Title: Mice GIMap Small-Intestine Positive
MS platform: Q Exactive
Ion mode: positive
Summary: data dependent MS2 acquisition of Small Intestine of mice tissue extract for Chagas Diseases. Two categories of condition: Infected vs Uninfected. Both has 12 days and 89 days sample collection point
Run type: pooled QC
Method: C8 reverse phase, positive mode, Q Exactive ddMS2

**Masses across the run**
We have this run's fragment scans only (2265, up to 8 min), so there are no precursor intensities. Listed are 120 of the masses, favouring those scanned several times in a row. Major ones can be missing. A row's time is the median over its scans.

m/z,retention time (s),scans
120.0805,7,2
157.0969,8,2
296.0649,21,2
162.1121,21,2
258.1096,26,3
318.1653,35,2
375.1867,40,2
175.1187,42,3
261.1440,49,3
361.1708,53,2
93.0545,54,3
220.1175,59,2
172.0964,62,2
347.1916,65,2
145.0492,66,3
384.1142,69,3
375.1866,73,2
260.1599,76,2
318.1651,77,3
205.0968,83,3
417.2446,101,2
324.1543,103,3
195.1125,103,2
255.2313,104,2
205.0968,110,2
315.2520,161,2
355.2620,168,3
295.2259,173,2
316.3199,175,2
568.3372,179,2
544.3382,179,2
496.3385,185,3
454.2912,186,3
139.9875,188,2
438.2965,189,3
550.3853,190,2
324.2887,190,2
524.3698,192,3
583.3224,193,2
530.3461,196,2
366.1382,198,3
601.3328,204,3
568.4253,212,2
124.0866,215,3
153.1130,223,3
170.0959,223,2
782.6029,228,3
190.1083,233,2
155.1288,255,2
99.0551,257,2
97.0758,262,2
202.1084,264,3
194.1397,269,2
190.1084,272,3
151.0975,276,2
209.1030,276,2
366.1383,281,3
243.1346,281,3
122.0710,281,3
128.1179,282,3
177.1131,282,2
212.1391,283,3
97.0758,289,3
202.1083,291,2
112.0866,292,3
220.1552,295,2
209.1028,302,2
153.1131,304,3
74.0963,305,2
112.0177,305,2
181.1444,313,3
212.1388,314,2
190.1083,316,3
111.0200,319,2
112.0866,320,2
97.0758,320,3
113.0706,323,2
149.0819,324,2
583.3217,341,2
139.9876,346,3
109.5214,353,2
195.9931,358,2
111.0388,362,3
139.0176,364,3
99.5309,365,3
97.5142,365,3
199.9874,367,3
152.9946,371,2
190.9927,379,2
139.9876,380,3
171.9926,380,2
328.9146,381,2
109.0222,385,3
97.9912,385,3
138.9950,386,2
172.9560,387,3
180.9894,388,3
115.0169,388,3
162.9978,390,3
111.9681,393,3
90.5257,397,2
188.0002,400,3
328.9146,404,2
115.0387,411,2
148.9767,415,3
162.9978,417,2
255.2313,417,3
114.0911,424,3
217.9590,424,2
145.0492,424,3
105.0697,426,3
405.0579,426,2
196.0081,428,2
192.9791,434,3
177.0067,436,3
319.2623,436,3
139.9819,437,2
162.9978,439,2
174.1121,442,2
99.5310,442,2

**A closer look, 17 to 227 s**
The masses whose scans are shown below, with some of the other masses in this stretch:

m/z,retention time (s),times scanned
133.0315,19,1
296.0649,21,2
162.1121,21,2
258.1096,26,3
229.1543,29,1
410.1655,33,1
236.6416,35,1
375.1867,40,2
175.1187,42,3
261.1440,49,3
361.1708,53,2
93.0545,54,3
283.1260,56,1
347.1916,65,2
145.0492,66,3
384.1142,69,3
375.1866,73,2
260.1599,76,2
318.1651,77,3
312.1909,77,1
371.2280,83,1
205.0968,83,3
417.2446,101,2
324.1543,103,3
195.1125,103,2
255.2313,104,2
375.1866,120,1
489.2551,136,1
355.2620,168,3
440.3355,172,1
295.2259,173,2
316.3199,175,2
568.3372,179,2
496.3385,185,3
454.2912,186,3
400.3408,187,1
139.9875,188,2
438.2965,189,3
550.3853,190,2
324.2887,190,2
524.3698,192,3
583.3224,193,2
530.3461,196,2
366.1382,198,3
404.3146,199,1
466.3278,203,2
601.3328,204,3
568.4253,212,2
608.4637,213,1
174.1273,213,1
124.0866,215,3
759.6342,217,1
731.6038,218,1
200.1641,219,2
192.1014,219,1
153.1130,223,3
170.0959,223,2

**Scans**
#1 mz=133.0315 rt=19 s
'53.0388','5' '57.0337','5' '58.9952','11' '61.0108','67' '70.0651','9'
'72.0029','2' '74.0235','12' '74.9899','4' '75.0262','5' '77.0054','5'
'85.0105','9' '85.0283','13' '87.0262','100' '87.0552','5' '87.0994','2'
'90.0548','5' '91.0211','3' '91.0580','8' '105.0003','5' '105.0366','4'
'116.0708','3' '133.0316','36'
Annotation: Likely formula C5H8O2S ([M+H]+, ion C5H9O2S+). Estimated probability 0.92.
Possible structures for C5H8O2S [M+H]+ (probability):
3-methylsulfanyloxolan-2-one, CSC1CCOC1=O 42%
none of these 58%
Peak formulas, by exact mass:
m/z 53.0388 C4H5+ (CH4O2S lost)
m/z 57.0337 C3H5O+ (C2H4OS lost)
m/z 58.9952 C2H3S+ (C3H6O2 lost)
m/z 61.0108 C2H5S+ (C3H4O2 lost)
m/z 74.9899 C2H3OS+ (C3H6O lost)
m/z 77.0054 C2H5OS+ (C3H4O lost)
m/z 85.0105 C4H5S+ (CH4O2 lost)
m/z 85.0283 C4H5O2+ (CH4S lost)
m/z 87.0262 C4H7S+ (CH2O2 lost)
m/z 105.0003 C3H5O2S+ (C2H4 lost)
m/z 105.0366 C4H9OS+ (CO lost)
m/z 133.0316 C5H9O2S+ precursor

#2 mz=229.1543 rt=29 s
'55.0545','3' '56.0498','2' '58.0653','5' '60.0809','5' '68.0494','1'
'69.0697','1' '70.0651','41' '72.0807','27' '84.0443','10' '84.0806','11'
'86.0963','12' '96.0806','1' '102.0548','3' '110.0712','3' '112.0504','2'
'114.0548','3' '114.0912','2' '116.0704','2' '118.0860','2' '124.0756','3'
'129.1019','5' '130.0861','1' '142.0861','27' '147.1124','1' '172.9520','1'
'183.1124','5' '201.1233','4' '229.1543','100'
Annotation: Composition C11H21N2O3+; not identified further. Estimated probability 1.00. Likely class: Carboxylic acids and derivatives.
Peak formulas, by exact mass:
m/z 55.0545 C4H7+
m/z 58.0653 C3H8N+
m/z 60.0809 C3H10N+
m/z 70.0651 C4H8N+
m/z 72.0807 C4H10N+
m/z 84.0443 C4H6NO+
m/z 84.0806 C5H10N+
m/z 86.0963 C5H12N+
m/z 102.0548 C4H8NO2+
m/z 114.0548 C5H8NO2+
m/z 114.0912 C6H12NO+
m/z 116.0704 C5H10NO2+
m/z 118.0860 C5H12NO2+
m/z 124.0756 C7H10NO+
m/z 129.1019 C6H13N2O+
m/z 142.0861 C7H12NO2+ (C4H9NO lost)
m/z 183.1124 C9H15N2O2+ (C2H6O lost)
m/z 201.1233 C9H17N2O3+ (C2H4 lost)
m/z 229.1543 C11H21N2O3+ precursor

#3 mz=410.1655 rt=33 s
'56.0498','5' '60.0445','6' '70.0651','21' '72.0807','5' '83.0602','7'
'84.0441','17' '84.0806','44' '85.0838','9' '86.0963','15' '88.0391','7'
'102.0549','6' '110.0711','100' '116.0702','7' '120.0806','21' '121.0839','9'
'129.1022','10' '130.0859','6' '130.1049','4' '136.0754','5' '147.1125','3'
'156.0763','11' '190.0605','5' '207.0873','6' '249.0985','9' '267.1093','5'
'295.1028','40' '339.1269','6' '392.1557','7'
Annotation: Likely formula C17H23N5O7 ([M+H]+, ion C17H24N5O7+). Estimated probability 0.98. Likely class: Polypeptides.
Possible structures for C17H23N5O7 [M+H]+ (probability):
CC(=O)NC(CC(=O)O)C(=O)NC(Cc1cnc[nH]1)C(=O)N1CCCC1C(=O)O (in silico) 20%
none of these 80%
Peak formulas, by exact mass:
m/z 56.0498 C3H6N+
m/z 60.0445 C2H6NO+
m/z 70.0651 C4H8N+
m/z 72.0807 C4H10N+
m/z 83.0602 C4H7N2+
m/z 84.0441 C4H6NO+
m/z 84.0806 C5H10N+
m/z 86.0963 C5H12N+
m/z 88.0391 C3H6NO2+
m/z 102.0549 C4H8NO2+
m/z 110.0711 C5H8N3+
m/z 116.0702 C5H10NO2+
m/z 120.0806 C8H10N+
m/z 129.1022 C6H13N2O+
m/z 130.0859 C6H12NO2+
m/z 136.0754 C8H10NO+
m/z 156.0763 C6H10N3O2+
m/z 190.0605 C9H8N3O2+
m/z 207.0873 C9H11N4O2+
m/z 249.0985 C11H13N4O3+
m/z 295.1028 C12H15N4O5+
m/z 392.1557 C17H22N5O6+ (H2O lost)

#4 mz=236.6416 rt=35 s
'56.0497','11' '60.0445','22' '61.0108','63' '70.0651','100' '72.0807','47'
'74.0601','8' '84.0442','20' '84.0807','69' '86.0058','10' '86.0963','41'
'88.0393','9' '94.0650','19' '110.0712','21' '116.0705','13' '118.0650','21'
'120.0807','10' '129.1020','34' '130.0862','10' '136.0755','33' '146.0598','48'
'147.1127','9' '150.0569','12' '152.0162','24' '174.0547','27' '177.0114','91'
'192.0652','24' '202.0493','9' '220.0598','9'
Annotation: Unassigned.

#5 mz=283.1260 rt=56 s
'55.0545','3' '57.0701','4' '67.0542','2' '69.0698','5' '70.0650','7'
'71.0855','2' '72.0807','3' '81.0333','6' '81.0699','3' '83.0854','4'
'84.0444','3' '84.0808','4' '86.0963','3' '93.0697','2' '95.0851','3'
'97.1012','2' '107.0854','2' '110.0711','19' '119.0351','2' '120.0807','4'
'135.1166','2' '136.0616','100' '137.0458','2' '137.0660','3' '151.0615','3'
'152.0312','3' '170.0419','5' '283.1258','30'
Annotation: Tentative composition C11H20N2NaO5+. This ion alone may not settle the call.

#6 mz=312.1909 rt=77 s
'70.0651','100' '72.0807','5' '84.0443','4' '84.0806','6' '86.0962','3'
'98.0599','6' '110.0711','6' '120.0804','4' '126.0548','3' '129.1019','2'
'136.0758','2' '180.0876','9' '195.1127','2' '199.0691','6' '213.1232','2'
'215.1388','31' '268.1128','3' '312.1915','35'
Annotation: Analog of prolylprolyllysine (NCCCCC(NC(=O)C1CCCN1C(=O)C1CCCN1)C(=O)O); mass difference -29.0265, -CH3N. 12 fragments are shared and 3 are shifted. So [M+H]+ of C15H25N3O4. Treat the relationship as a lead only.
Peak formulas, by exact mass:
m/z 70.0651 C4H8N+
m/z 72.0807 C4H10N+
m/z 84.0443 C4H6NO+
m/z 84.0806 C5H10N+
m/z 86.0962 C5H12N+
m/z 98.0599 C5H8NO+
m/z 110.0711 C5H8N3+
m/z 120.0804 C8H10N+
m/z 126.0548 C6H8NO2+
m/z 129.1019 C6H13N2O+
m/z 136.0758 C8H10NO+
m/z 195.1127 C10H15N2O2+
m/z 213.1232 C10H17N2O3+ (C5H9NO lost)
m/z 215.1388 C10H19N2O3+ (C5H7NO lost)
m/z 312.1915 C15H26N3O4+ precursor

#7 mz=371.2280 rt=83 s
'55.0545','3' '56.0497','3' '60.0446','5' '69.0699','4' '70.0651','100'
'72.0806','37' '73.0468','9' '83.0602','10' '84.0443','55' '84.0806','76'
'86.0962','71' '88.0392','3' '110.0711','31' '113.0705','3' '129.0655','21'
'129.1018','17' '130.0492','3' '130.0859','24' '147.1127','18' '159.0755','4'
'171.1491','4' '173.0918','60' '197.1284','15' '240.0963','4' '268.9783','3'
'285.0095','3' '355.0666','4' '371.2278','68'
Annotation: Likely formula C17H30N4O5 ([M+H]+, ion C17H31N4O5+). Estimated probability 0.94.
Possible structures for C17H30N4O5 [M+H]+ (probability):
CC(C)C(N)C(=O)NC(C(=O)N1CCCC1C(=O)NCC(=O)O)C(C)C (in silico) 17%
none of these 83%
Peak formulas, by exact mass:
m/z 60.0446 C2H6NO+
m/z 69.0699 C5H9+
m/z 70.0651 C4H8N+
m/z 72.0806 C4H10N+
m/z 83.0602 C4H7N2+
m/z 84.0443 C4H6NO+
m/z 84.0806 C5H10N+
m/z 86.0962 C5H12N+
m/z 110.0711 C5H8N3+
m/z 129.0655 C5H9N2O2+
m/z 129.1018 C6H13N2O+
m/z 130.0859 C6H12NO2+
m/z 147.1127 C6H15N2O2+
m/z 173.0918 C7H13N2O3+
m/z 197.1284 C10H17N2O2+
m/z 371.2278 C17H31N4O5+ precursor

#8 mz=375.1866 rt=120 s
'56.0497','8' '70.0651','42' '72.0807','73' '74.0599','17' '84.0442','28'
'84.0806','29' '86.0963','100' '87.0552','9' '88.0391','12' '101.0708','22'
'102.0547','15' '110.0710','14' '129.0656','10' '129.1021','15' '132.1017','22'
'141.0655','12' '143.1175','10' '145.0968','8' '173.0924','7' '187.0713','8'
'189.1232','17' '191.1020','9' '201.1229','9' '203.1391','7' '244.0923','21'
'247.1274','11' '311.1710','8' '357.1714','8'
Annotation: Likely formula C15H26N4O7 ([M+H]+, ion C15H27N4O7+). Estimated probability 0.96.
Peak formulas, by exact mass:
m/z 56.0497 C3H6N+
m/z 70.0651 C4H8N+
m/z 72.0807 C4H10N+
m/z 74.0599 C3H8NO+
m/z 84.0442 C4H6NO+
m/z 84.0806 C5H10N+
m/z 86.0963 C5H12N+
m/z 87.0552 C3H7N2O+
m/z 88.0391 C3H6NO2+
m/z 101.0708 C4H9N2O+
m/z 102.0547 C4H8NO2+
m/z 110.0710 C5H8N3+
m/z 129.0656 C5H9N2O2+
m/z 129.1021 C6H13N2O+
m/z 132.1017 C6H14NO2+
m/z 141.0655 C6H9N2O2+
m/z 143.1175 C7H15N2O+
m/z 145.0968 C6H13N2O2+
m/z 173.0924 C7H13N2O3+
m/z 187.0713 C7H11N2O4+
m/z 189.1232 C8H17N2O3+
m/z 191.1020 C7H15N2O4+
m/z 201.1229 C9H17N2O3+
m/z 203.1391 C9H19N2O3+
m/z 244.0923 C9H14N3O5+
m/z 247.1274 C10H19N2O5+
m/z 311.1710 C14H23N4O4+ (CH2O2 + H2O lost)

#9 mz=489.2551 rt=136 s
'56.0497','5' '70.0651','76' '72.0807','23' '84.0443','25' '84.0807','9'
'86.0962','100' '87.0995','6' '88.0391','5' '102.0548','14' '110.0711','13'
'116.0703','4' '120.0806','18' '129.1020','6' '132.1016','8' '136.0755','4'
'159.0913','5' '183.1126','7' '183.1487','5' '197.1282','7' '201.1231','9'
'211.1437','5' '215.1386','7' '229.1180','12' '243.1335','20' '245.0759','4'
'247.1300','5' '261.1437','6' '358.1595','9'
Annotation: Likely formula C21H36N4O9 ([M+H]+, ion C21H37N4O9+). Estimated probability 0.90. Likely class: Polypeptides.
Peak formulas, by exact mass:
m/z 56.0497 C3H6N+
m/z 70.0651 C4H8N+
m/z 72.0807 C4H10N+
m/z 84.0443 C4H6NO+
m/z 84.0807 C5H10N+
m/z 86.0962 C5H12N+
m/z 88.0391 C3H6NO2+
m/z 102.0548 C4H8NO2+
m/z 110.0711 C5H8N3+
m/z 120.0806 C8H10N+
m/z 129.1020 C6H13N2O+
m/z 132.1016 C6H14NO2+
m/z 136.0755 C8H10NO+
m/z 159.0913 C10H11N2+
m/z 183.1126 C9H15N2O2+
m/z 183.1487 C10H19N2O+
m/z 197.1282 C10H17N2O2+
m/z 201.1231 C9H17N2O3+
m/z 211.1437 C11H19N2O2+
m/z 215.1386 C10H19N2O3+
m/z 229.1180 C10H17N2O4+
m/z 243.1335 C11H19N2O4+
m/z 261.1437 C11H21N2O5+
m/z 358.1595 C15H24N3O7+

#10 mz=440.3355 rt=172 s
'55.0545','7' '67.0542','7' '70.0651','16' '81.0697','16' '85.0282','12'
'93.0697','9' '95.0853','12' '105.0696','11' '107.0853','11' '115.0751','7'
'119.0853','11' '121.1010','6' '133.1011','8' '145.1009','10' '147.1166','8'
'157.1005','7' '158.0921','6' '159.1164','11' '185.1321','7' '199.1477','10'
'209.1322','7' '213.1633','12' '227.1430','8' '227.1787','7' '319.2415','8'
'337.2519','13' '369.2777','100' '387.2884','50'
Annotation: Composition C25H46NO5+; not identified further. Estimated probability 1.00. Likely class: Steroids and steroid derivatives.
Peak formulas, by exact mass:
m/z 55.0545 C4H7+
m/z 67.0542 C5H7+
m/z 81.0697 C6H9+
m/z 85.0282 C4H5O2+
m/z 93.0697 C7H9+
m/z 95.0853 C7H11+
m/z 105.0696 C8H9+
m/z 107.0853 C8H11+
m/z 115.0751 C6H11O2+
m/z 119.0853 C9H11+
m/z 121.1010 C9H13+
m/z 133.1011 C10H13+
m/z 145.1009 C11H13+
m/z 147.1166 C11H15+
m/z 157.1005 C12H13+
m/z 159.1164 C12H15+
m/z 185.1321 C14H17+
m/z 199.1477 C15H19+
m/z 209.1322 C16H17+
m/z 213.1633 C16H21+
m/z 227.1430 C16H19O+
m/z 227.1787 C17H23+
m/z 337.2519 C24H33O+
m/z 369.2777 C25H37O2+
m/z 387.2884 C25H39O3+ (2 H2O + NH3 lost)

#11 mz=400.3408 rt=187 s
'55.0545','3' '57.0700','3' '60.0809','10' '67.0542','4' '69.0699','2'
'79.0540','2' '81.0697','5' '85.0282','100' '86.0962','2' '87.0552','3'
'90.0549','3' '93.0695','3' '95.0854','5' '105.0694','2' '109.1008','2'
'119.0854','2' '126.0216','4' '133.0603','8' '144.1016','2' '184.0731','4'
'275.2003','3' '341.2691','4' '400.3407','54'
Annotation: Level 3: CAR 16:0 | C23H45NO4 | [M+H]+. Branching and the place of the chain on the backbone are not determined.
Peak formulas, by exact mass:
m/z 60.0809 C3H10N+
m/z 67.0542 C5H7+
m/z 81.0697 C6H9+
m/z 85.0282 C4H5O2+
m/z 95.0854 C7H11+
m/z 341.2691 C20H37O4+ (C3H9N lost)
m/z 400.3407 C23H46NO4+ precursor

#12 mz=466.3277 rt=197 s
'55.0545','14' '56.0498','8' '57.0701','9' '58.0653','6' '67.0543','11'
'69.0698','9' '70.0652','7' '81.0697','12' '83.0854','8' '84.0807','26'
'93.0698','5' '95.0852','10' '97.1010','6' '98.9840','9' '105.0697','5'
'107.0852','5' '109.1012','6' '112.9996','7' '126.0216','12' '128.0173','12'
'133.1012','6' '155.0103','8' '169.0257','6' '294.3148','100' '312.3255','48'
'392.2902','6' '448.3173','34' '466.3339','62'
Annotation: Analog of LPE O-18:2; mass difference +2.0157, +H2. 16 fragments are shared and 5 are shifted. Formula C23H48NO6P, [M+H]+. Treat the relationship as a lead only.
Peak formulas, by exact mass:
m/z 70.0652 C4H8N+
m/z 81.0697 C6H9+
m/z 83.0854 C6H11+
m/z 84.0807 C5H10N+
m/z 93.0698 C7H9+
m/z 95.0852 C7H11+
m/z 97.1010 C7H13+
m/z 98.9840 H4O4P+
m/z 107.0852 C8H11+
m/z 109.1012 C8H13+
m/z 155.0103 C3H8O5P+
m/z 294.3148 C20H40N+
m/z 312.3255 C20H42NO+
m/z 392.2902 C20H43NO4P+ (C3H6O2 lost)
m/z 448.3173 C23H47NO5P+ (H2O lost)
m/z 466.3339 C23H49NO6P+ precursor

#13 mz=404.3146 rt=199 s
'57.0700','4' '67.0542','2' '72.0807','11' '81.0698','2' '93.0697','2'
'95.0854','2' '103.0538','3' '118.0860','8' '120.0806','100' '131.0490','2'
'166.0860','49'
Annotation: Level 2: Phe-C16:0 | C25H41NO3 | [M+H]+ | CCCCCCCCCCCCCCCC(=O)NC(Cc1ccccc1)C(=O)O Ambiguous: FA 16:0 amide of phenylalanine fits too.
Peak formulas, by exact mass:
m/z 57.0700 C4H9+
m/z 81.0698 C6H9+
m/z 95.0854 C7H11+
m/z 103.0538 C8H7+
m/z 120.0806 C8H10N+
m/z 131.0490 C9H7O+
m/z 166.0860 C9H12NO2+

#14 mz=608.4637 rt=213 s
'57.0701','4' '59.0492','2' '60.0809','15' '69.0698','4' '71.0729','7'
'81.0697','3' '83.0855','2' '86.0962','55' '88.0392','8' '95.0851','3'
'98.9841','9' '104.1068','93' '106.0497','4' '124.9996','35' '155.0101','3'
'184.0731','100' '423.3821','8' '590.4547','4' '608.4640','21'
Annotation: Fragments are those of a lysophosphatidylcholine. Mass fits LPC 24:0, C32H66NO7P, as [M+H]+.
Peak formulas, by exact mass:
m/z 57.0701 C4H9+
m/z 60.0809 C3H10N+
m/z 86.0962 C5H12N+
m/z 88.0392 C3H6NO2+
m/z 98.9841 H4O4P+
m/z 104.1068 C5H14NO+
m/z 106.0497 C3H8NO3+
m/z 124.9996 C2H6O4P+
m/z 184.0731 C5H15NO4P+
m/z 423.3821 C27H51O3+
m/z 608.4640 C32H67NO7P+ precursor

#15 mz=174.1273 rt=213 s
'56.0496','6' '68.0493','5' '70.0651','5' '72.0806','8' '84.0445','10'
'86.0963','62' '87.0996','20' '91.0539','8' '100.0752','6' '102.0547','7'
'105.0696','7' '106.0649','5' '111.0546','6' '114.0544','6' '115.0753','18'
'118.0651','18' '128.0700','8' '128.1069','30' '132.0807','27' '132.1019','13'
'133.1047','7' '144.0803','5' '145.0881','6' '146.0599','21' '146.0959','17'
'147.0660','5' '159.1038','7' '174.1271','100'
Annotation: Composition C12H16N+; not identified further. Estimated probability 0.93.
Peak formulas, by exact mass:
m/z 56.0496 C3H6N+
m/z 68.0493 C4H6N+
m/z 70.0651 C4H8N+
m/z 72.0806 C4H10N+
m/z 86.0963 C5H12N+ (C7H4 lost)
m/z 91.0539 C7H7+ (C5H9N lost)
m/z 105.0696 C8H9+ (C4H7N lost)
m/z 106.0649 C7H8N+ (C5H8 lost)
m/z 118.0651 C8H8N+ (C4H8 lost)
m/z 132.0807 C9H10N+ (C3H6 lost)
m/z 144.0803 C10H10N+ (C2H6 lost)
m/z 146.0959 C10H12N+ (C2H4 lost)
m/z 159.1038 C11H13N+•
m/z 174.1271 C12H16N+ precursor

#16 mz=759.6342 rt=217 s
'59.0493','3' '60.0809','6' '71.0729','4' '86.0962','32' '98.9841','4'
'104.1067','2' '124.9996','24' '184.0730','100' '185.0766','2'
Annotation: [M+H]+ of SM 38:1;O2, C43H87N2O6P (rule-based lipid annotation). Sum composition; the individual chains are not resolved.
Peak formulas, by exact mass:
m/z 60.0809 C3H10N+
m/z 86.0962 C5H12N+
m/z 124.9996 C2H6O4P+
m/z 184.0730 C5H15NO4P+

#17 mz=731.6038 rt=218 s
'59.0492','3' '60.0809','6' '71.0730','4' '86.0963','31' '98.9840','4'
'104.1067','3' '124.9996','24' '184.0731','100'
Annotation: Lipid: SM 36:1;O2 (C41H83N2O6P, [M+H]+).
Peak formulas, by exact mass:
m/z 60.0809 C3H10N+
m/z 86.0963 C5H12N+
m/z 124.9996 C2H6O4P+
m/z 184.0731 C5H15NO4P+

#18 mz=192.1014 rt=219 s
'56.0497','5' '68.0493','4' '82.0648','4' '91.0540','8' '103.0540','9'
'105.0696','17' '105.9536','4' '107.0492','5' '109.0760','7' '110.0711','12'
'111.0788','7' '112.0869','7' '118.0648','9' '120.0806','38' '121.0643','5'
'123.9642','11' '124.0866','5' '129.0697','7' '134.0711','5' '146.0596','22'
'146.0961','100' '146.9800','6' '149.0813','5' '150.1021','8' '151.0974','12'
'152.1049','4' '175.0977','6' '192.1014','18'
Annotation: Composition C11H14NO2+; not identified further. Estimated probability 1.00.
Peak formulas, by exact mass:
m/z 56.0497 C3H6N+
m/z 68.0493 C4H6N+
m/z 91.0540 C7H7+
m/z 103.0540 C8H7+ (C3H7NO2 lost)
m/z 105.0696 C8H9+ (C3H5NO2 lost)
m/z 107.0492 C7H7O+ (C4H7NO lost)
m/z 118.0648 C8H8N+ (C3H6O2 lost)
m/z 120.0806 C8H10N+ (C3H4O2 lost)
m/z 121.0643 C8H9O+ (C3H5NO lost)
m/z 129.0697 C10H9+ (CH5NO2 lost)
m/z 146.0596 C9H8NO+ (C2H6O lost)
m/z 146.0961 C10H12N+ (CH2O2 lost)
m/z 192.1014 C11H14NO2+ precursor

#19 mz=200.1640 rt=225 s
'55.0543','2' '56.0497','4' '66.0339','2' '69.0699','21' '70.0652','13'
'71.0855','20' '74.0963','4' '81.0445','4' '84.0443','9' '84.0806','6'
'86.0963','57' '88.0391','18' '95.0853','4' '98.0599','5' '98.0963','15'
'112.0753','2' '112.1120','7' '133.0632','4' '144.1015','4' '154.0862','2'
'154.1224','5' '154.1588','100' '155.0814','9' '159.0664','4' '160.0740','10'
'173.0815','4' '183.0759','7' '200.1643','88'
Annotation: Composition C11H22NO2+; not identified further. Estimated probability 0.99. Likely class: Carboxylic acids and derivatives.
Peak formulas, by exact mass:
m/z 56.0497 C3H6N+
m/z 69.0699 C5H9+
m/z 70.0652 C4H8N+
m/z 71.0855 C5H11+
m/z 74.0963 C4H12N+
m/z 84.0443 C4H6NO+
m/z 84.0806 C5H10N+
m/z 86.0963 C5H12N+
m/z 88.0391 C3H6NO2+
m/z 98.0599 C5H8NO+
m/z 98.0963 C6H12N+
m/z 112.1120 C7H14N+ (C4H8O2 lost)
m/z 144.1015 C7H14NO2+ (C4H8 lost)
m/z 154.1224 C9H16NO+ (C2H6O lost)
m/z 154.1588 C10H20N+ (CH2O2 lost)
m/z 200.1643 C11H22NO2+ precursor

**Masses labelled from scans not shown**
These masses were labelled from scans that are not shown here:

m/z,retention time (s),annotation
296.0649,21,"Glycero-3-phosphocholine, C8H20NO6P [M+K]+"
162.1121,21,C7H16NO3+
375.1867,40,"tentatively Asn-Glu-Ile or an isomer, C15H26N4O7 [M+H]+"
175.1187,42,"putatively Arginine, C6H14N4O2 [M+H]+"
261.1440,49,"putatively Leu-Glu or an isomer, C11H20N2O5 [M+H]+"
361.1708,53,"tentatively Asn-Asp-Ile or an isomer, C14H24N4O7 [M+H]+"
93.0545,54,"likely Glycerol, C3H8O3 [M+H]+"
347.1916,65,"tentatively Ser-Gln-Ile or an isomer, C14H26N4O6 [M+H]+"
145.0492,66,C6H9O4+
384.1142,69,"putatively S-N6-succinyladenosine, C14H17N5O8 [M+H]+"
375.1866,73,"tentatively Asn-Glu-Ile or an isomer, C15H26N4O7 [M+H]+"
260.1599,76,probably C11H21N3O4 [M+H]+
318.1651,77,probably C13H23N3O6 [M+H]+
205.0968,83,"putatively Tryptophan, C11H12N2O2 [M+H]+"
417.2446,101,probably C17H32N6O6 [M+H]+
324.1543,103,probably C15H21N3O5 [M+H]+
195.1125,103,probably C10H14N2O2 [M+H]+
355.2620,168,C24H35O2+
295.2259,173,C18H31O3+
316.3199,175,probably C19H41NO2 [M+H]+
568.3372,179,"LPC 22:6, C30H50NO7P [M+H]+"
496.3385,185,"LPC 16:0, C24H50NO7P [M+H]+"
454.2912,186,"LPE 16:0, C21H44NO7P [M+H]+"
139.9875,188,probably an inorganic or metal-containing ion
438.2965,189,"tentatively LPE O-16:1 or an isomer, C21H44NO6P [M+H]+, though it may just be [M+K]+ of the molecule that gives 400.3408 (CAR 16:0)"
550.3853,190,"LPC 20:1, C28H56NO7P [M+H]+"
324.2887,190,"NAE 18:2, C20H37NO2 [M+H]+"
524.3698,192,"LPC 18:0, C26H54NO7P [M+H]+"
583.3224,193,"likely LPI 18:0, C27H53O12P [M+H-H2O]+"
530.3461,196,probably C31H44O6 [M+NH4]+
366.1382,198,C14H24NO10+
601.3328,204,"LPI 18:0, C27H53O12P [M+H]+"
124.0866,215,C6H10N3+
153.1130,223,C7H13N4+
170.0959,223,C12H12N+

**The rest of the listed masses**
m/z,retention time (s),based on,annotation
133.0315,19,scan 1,probably C5H8O2S [M+H]+
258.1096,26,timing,probably [M+H]+ of the molecule that gives 296.0649 (Glycero-3-phosphocholine)
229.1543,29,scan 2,C11H21N2O3+
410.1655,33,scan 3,probably C17H23N5O7 [M+H]+
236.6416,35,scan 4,unlabelled
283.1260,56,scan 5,tentatively C11H20N2NaO5+
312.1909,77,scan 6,probably C15H25N3O4 [M+H]+
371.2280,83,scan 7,probably C17H30N4O5 [M+H]+
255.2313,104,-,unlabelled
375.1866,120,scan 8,probably C15H26N4O7 [M+H]+
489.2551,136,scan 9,probably C21H36N4O9 [M+H]+
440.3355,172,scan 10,C25H46NO5+
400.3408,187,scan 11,"CAR 16:0, C23H45NO4 [M+H]+"
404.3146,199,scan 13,"putatively Phe-C16:0 or an isomer, C25H41NO3 [M+H]+"
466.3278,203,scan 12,probably C23H48NO6P [M+H]+
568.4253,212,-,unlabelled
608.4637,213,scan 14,"LPC 24:0, C32H66NO7P [M+H]+"
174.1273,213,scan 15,C12H16N+
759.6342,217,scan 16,"SM 38:1;O2, C43H87N2O6P [M+H]+"
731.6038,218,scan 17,"SM 36:1;O2, C41H83N2O6P [M+H]+"
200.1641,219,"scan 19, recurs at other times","C11H22NO2+ (perhaps background, or a peak's tail)"
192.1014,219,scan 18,C11H14NO2+

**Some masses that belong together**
- At 21 s, 2 masses probably come from one molecule, Glycero-3-phosphocholine (C8H20NO6P): 296.0649 [M+K]+ and 258.1096 [M+H]+.